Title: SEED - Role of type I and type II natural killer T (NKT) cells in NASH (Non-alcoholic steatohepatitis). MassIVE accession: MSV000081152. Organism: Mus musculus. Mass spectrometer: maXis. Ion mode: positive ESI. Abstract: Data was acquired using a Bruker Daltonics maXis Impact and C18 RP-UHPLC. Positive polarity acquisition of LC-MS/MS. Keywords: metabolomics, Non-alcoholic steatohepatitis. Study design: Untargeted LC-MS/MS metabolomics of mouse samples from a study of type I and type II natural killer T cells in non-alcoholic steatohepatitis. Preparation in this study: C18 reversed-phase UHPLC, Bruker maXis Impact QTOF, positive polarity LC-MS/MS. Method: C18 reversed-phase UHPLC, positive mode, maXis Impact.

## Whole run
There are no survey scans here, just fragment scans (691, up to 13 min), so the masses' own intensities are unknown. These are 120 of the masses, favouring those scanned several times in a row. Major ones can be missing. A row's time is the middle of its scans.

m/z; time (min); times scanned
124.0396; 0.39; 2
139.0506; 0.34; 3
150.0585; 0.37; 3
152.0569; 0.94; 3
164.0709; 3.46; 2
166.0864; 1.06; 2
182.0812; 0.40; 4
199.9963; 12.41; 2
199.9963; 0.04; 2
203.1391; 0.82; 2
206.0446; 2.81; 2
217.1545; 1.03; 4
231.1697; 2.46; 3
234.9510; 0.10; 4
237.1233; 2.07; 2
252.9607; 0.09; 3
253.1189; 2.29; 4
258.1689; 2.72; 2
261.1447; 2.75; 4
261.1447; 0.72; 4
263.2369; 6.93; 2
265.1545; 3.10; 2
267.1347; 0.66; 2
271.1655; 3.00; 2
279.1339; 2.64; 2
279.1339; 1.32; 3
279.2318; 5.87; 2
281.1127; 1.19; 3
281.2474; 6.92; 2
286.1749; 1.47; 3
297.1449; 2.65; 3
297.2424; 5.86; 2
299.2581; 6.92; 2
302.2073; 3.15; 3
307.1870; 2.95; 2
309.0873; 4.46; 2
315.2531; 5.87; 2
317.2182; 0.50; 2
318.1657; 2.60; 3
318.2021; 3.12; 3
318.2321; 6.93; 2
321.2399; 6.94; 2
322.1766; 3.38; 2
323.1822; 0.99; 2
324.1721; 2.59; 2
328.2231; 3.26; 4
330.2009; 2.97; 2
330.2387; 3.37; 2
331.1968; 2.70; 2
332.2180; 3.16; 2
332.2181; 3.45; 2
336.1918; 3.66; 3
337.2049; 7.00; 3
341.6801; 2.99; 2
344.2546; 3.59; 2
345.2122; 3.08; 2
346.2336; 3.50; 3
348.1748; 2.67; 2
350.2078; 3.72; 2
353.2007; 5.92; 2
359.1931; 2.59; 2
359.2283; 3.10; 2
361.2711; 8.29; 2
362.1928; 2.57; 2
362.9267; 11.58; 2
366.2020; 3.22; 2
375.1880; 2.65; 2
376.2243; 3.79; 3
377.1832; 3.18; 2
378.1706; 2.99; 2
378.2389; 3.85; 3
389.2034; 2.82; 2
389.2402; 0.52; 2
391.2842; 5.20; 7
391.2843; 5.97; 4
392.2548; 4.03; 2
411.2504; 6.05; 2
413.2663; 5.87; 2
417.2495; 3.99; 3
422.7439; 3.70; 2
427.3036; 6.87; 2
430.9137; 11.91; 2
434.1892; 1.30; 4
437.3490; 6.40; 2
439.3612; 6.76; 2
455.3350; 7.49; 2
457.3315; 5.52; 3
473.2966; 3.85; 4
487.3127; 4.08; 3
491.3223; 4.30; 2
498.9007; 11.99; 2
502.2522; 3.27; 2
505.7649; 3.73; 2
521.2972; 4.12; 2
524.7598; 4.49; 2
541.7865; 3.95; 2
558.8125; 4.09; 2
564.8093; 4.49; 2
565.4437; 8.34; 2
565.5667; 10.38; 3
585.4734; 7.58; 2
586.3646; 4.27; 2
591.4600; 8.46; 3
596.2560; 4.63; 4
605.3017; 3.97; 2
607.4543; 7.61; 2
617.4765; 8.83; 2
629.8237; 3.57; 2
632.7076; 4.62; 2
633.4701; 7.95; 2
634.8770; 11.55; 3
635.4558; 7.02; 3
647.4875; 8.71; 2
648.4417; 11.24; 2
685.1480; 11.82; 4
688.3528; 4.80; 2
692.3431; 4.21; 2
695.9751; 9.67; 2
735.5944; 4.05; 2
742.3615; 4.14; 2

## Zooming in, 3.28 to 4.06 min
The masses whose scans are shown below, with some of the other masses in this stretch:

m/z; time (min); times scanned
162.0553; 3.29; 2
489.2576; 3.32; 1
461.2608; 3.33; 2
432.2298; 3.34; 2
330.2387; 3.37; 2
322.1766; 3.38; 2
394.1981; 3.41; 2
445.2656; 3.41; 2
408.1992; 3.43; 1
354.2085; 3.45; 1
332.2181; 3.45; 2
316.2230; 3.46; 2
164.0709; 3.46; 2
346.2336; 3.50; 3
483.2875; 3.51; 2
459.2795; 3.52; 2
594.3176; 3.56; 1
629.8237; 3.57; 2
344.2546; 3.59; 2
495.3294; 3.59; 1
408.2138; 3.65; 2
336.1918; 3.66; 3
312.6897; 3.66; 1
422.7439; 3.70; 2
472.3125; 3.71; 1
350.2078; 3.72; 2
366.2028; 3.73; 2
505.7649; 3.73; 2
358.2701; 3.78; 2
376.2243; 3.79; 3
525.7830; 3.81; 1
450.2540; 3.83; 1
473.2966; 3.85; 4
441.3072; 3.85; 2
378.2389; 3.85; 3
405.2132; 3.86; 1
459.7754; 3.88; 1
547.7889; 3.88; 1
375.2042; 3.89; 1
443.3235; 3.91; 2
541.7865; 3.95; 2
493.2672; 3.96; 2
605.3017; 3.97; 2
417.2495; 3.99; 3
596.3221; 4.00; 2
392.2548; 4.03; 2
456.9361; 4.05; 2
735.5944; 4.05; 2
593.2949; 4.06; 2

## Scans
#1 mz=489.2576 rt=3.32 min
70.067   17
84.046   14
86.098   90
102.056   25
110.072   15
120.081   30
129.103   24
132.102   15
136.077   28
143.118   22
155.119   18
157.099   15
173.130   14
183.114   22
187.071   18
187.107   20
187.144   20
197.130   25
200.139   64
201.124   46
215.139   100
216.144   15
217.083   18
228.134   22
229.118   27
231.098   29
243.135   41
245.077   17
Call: Small ions: 155.119 C8H15N2O+, 132.102 C6H14NO2+, 110.072 C5H8N3+.

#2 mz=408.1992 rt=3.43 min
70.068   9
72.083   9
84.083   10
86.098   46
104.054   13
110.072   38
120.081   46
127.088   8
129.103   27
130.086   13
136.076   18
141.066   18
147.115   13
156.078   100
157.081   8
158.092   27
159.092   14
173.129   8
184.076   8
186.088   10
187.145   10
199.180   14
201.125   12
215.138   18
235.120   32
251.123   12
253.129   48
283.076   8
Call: Best ion formula, uncertain: C17H26N7O5+. (p = 0.57).
Fragment ions:
  m/z 110.072 C5H8N3+
  m/z 127.088 C6H11N2O+
  m/z 141.066 C6H9N2O2+
  m/z 156.078 C6H10N3O2+
  m/z 158.092 C6H12N3O2+
  m/z 159.092 C10H11N2+
  m/z 173.129 C8H17N2O2+
  m/z 184.076 C12H10NO+
  m/z 186.088 C7H12N3O3+
  m/z 187.145 C9H19N2O2+
  m/z 201.125 C9H17N2O3+
  m/z 235.120 C11H15N4O2+
Ranked candidates for C17H25N7O5 [M+H]+:
  Feldamycin, CC(NC(Cc1cnc[nH]1)C(=O)O)C(C(=O)O)N(C)C(=O)C(N)Cc1cnc[nH]1, p=0.40
  other, p=0.60

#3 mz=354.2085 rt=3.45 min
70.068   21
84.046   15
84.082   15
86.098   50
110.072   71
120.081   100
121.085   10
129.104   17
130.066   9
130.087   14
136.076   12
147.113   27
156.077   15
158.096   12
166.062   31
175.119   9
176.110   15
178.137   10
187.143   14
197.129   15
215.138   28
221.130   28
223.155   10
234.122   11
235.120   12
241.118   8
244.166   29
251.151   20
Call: Small ions: 130.066 C9H8N+, 110.072 C5H8N3+.

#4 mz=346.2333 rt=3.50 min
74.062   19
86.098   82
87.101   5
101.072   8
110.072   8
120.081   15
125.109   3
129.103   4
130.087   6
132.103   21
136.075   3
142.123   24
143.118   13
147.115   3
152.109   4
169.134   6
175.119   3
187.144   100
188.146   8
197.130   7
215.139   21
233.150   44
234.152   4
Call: Ion C16H32N3O5+, likely [M+H]+ of C16H31N3O5; structure open. (p = 0.93).
Fragment ions:
  m/z 101.072 C4H9N2O+
  m/z 110.072 C5H8N3+
  m/z 132.103 C6H14NO2+
  m/z 142.123 C8H16NO+
  m/z 143.118 C7H15N2O+
  m/z 169.134 C9H17N2O+
  m/z 187.144 C9H19N2O2+
  m/z 197.130 C10H17N2O2+
  m/z 233.150 C10H21N2O4+

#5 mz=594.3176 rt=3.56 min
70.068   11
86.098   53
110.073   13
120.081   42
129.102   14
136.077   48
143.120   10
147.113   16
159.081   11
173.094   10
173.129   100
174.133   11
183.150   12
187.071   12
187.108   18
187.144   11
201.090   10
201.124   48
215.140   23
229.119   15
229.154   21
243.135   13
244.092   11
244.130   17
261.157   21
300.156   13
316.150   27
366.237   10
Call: Small ions: 173.129 C8H17N2O2+.

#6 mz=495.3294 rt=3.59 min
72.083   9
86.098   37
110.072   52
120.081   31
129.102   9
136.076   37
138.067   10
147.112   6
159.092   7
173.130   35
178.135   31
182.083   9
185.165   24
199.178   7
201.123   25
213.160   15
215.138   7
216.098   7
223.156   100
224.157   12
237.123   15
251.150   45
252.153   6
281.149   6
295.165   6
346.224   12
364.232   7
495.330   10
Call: Ion C24H43N6O5+, likely [M+H]+ of C24H42N6O5; structure open. (p = 0.81).
Fragment ions:
  m/z 110.072 C5H8N3+
  m/z 138.067 C6H8N3O+
  m/z 159.092 C10H11N2+
  m/z 173.130 C8H17N2O2+
  m/z 178.135 C10H16N3+
  m/z 185.165 C10H21N2O+
  m/z 213.160 C11H21N2O2+
  m/z 216.098 C8H14N3O4+
  m/z 223.156 C11H19N4O+
  m/z 237.123 C12H17N2O3+
  m/z 251.150 C12H19N4O2+
  m/z 346.224 C18H28N5O2+
  m/z 495.330 C24H43N6O5+ (precursor)

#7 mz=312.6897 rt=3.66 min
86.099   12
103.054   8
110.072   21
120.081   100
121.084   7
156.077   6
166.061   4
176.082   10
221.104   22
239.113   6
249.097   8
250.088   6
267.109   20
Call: Small ions: 110.072 C5H8N3+.

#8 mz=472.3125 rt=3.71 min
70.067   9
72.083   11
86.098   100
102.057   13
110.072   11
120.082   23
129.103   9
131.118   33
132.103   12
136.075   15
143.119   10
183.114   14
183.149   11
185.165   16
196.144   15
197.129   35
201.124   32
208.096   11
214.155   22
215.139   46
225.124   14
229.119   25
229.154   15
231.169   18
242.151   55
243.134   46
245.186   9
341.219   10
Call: Ion C22H42N5O6+, likely [M+H]+ of C22H41N5O6; structure open. (p = 0.82).
Fragment ions:
  m/z 110.072 C5H8N3+
  m/z 131.118 C6H15N2O+
  m/z 132.103 C6H14NO2+
  m/z 143.119 C7H15N2O+
  m/z 183.114 C9H15N2O2+
  m/z 183.149 C10H19N2O+
  m/z 185.165 C10H21N2O+
  m/z 196.144 C10H18N3O+
  m/z 197.129 C10H17N2O2+
  m/z 201.124 C9H17N2O3+
  m/z 208.096 C9H12N4O2+•
  m/z 214.155 C10H20N3O2+
  m/z 225.124 C11H17N2O3+
  m/z 229.119 C10H17N2O4+
  m/z 242.151 C11H20N3O3+
  m/z 243.134 C11H19N2O4+
  m/z 245.186 C12H25N2O3+
  m/z 341.219 C16H29N4O4+

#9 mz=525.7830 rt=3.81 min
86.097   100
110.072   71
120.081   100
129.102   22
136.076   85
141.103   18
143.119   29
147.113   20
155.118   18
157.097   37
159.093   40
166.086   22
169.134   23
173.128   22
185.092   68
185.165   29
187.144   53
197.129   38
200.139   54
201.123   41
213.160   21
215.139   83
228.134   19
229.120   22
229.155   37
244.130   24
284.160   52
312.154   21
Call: Small ions: 169.134 C9H17N2O+, 159.093 C10H11N2+, 157.097 C7H13N2O2+, 155.118 C8H15N2O+, 141.103 C7H13N2O+, 110.072 C5H8N3+.

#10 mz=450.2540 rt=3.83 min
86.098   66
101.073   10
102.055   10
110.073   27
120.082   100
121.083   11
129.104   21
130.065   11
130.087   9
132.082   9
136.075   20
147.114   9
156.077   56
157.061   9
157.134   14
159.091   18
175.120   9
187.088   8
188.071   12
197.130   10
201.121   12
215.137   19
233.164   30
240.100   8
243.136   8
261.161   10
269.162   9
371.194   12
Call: Small ions: 157.134 C8H17N2O+, 157.061 C6H9N2O3+, 156.077 C6H10N3O2+, 102.055 C4H8NO2+.

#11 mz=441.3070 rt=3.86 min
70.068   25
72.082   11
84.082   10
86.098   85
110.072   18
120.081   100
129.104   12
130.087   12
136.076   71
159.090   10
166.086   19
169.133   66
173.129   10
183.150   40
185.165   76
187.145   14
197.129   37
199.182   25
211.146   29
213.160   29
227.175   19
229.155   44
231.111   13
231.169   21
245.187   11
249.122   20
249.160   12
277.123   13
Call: Best ion formula, uncertain: C22H41N4O5+. (p = 0.58).
Fragment ions:
  m/z 110.072 C5H8N3+
  m/z 166.086 C9H12NO2+
  m/z 169.133 C9H17N2O+
  m/z 173.129 C8H17N2O2+
  m/z 183.150 C10H19N2O+
  m/z 185.165 C10H21N2O+
  m/z 187.145 C9H19N2O2+
  m/z 197.129 C10H17N2O2+
  m/z 199.182 C11H23N2O+
  m/z 213.160 C11H21N2O2+
  m/z 227.175 C12H23N2O2+
  m/z 229.155 C11H21N2O3+
  m/z 245.187 C12H25N2O3+
  m/z 249.160 C14H21N2O2+

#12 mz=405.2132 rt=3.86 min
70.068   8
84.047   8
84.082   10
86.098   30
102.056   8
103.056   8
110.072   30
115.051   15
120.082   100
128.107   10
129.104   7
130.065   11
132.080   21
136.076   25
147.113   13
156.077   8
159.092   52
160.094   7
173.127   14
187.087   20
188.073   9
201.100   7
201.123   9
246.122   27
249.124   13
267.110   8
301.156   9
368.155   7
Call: Ion C20H29N4O5+, likely [M+H]+ of C20H28N4O5; structure open. (p = 0.84).
Fragment ions:
  m/z 102.056 C4H8NO2+
  m/z 110.072 C5H8N3+
  m/z 115.051 C4H7N2O2+
  m/z 128.107 C7H14NO+
  m/z 130.065 C9H8N+
  m/z 156.077 C6H10N3O2+
  m/z 159.092 C10H11N2+
  m/z 187.087 C11H11N2O+
  m/z 249.124 C13H17N2O3+
  m/z 267.110 C11H15N4O4+
  m/z 301.156 C17H21N2O3+
Ranked candidates for C20H28N4O5 [M+H]+:
  CCC(C)C(NC(=O)C(Cc1c[nH]c2ccccc12)NC(=O)C(N)CO)C(=O)O, p=0.11
  CC(C)CC(NC(=O)C(Cc1c[nH]c2ccccc12)NC(=O)C(N)CO)C(=O)O, p=0.03
  other, p=0.86

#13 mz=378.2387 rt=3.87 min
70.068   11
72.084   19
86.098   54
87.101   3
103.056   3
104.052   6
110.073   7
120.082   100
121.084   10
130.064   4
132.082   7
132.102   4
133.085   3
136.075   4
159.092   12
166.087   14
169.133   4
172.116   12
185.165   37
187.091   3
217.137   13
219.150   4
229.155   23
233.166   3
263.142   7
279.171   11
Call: Ion C20H32N3O4+, likely [M+H]+ of C20H31N3O4; structure open. (p = 0.93). Class: Polypeptides.
Fragment ions:
  m/z 132.082 C9H10N+
  m/z 132.102 C6H14NO2+
  m/z 159.092 C10H11N2+
  m/z 166.087 C9H12NO2+
  m/z 185.165 C10H21N2O+
  m/z 219.150 C13H19N2O+
  m/z 229.155 C11H21N2O3+
  m/z 279.171 C15H23N2O3+ (loss of C5H9NO)
Ranked candidates for C20H31N3O4 [M+H]+:
  Val-Leu-Phe, CC(C)CC(NC(=O)C(N)C(C)C)C(=O)NC(Cc1ccccc1)C(=O)O, p=0.19
  Val-Ile-Phe, CCC(C)C(NC(=O)C(N)C(C)C)C(=O)NC(Cc1ccccc1)C(=O)O, p=0.08
  other, p=0.73

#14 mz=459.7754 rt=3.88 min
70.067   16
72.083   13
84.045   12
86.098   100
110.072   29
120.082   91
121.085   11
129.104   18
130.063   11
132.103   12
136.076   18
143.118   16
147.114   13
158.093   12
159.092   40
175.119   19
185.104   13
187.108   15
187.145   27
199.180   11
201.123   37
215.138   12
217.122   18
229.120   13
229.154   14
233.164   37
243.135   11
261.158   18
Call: Small ions: 159.092 C10H11N2+, 143.118 C7H15N2O+, 132.103 C6H14NO2+, 110.072 C5H8N3+.

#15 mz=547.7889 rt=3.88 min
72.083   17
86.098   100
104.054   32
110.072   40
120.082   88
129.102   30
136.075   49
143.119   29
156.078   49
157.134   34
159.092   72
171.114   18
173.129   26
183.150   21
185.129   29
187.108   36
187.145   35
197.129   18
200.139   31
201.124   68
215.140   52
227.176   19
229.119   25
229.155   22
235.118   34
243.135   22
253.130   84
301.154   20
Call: Small ions: 173.129 C8H17N2O2+, 159.092 C10H11N2+, 157.134 C8H17N2O+, 156.078 C6H10N3O2+, 143.119 C7H15N2O+.

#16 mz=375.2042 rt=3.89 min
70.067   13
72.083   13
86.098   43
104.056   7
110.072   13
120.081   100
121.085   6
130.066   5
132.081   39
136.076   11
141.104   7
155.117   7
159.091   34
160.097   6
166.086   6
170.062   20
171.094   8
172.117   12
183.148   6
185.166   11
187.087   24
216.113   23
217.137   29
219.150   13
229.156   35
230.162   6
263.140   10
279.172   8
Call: Small ions: 132.081 C9H10N+, 130.066 C9H8N+, 110.072 C5H8N3+.

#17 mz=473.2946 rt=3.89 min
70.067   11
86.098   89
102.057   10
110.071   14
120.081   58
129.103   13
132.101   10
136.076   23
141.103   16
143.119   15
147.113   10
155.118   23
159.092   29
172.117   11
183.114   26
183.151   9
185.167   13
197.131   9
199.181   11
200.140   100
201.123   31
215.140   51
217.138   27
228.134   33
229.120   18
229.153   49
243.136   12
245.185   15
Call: Small ions: 159.092 C10H11N2+, 155.118 C8H15N2O+, 141.103 C7H13N2O+, 110.071 C5H8N3+.

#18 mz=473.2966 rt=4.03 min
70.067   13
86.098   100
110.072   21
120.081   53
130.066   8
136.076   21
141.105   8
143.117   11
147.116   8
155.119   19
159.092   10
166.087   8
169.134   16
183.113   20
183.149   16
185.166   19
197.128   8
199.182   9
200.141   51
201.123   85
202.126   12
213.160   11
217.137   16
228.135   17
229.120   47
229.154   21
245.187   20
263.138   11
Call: Ion C22H41N4O7+, likely [M+H]+ of C22H40N4O7; structure open. (p = 0.92).
Fragment ions:
  m/z 110.072 C5H8N3+
  m/z 130.066 C9H8N+
  m/z 143.117 C7H15N2O+
  m/z 155.119 C8H15N2O+
  m/z 159.092 C10H11N2+
  m/z 166.087 C9H12NO2+
  m/z 169.134 C9H17N2O+
  m/z 183.113 C9H15N2O2+
  m/z 183.149 C10H19N2O+
  m/z 185.166 C10H21N2O+
  m/z 197.128 C10H17N2O2+
  m/z 199.182 C11H23N2O+
  m/z 200.141 C9H18N3O2+
  m/z 201.123 C9H17N2O3+
  m/z 213.160 C11H21N2O2+
  m/z 228.135 C10H18N3O3+
  m/z 229.120 C10H17N2O4+
  m/z 245.187 C12H25N2O3+

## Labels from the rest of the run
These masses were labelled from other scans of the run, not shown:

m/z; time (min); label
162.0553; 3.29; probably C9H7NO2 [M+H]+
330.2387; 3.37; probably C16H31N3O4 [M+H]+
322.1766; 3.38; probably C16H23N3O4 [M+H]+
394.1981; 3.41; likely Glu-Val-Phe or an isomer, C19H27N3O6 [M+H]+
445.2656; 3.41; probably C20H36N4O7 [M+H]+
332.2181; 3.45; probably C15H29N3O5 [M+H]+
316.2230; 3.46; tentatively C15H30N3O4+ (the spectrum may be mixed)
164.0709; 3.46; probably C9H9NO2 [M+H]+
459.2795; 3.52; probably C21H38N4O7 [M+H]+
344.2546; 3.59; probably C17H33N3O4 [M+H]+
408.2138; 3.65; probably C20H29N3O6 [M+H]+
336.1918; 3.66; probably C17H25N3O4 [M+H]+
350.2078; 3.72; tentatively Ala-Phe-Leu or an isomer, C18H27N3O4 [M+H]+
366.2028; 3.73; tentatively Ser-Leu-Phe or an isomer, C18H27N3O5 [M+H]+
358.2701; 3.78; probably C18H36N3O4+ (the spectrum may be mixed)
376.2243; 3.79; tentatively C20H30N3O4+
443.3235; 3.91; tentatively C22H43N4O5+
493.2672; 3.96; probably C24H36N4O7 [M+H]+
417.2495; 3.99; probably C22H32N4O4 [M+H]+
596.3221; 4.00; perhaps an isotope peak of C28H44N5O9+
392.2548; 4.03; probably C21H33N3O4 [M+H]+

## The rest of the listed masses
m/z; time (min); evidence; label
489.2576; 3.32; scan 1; unknown
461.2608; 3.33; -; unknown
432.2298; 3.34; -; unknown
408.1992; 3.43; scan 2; tentatively C17H26N7O5+
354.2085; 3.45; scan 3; unknown
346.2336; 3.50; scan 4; probably C16H31N3O5 [M+H]+
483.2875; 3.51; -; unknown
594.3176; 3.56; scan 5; unknown
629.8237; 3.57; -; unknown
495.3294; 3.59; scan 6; probably C24H42N6O5 [M+H]+
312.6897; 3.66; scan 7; unknown
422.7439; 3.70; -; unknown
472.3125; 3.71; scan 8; probably C22H41N5O6 [M+H]+
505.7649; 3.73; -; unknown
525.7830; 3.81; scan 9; unknown
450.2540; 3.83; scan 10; unknown
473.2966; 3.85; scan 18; probably C22H40N4O7 [M+H]+
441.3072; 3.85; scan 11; tentatively C22H41N4O5+
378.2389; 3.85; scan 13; probably C20H31N3O4 [M+H]+
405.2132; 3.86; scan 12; probably C20H28N4O5 [M+H]+
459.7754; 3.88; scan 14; unknown
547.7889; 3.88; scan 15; unknown
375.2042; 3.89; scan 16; unknown
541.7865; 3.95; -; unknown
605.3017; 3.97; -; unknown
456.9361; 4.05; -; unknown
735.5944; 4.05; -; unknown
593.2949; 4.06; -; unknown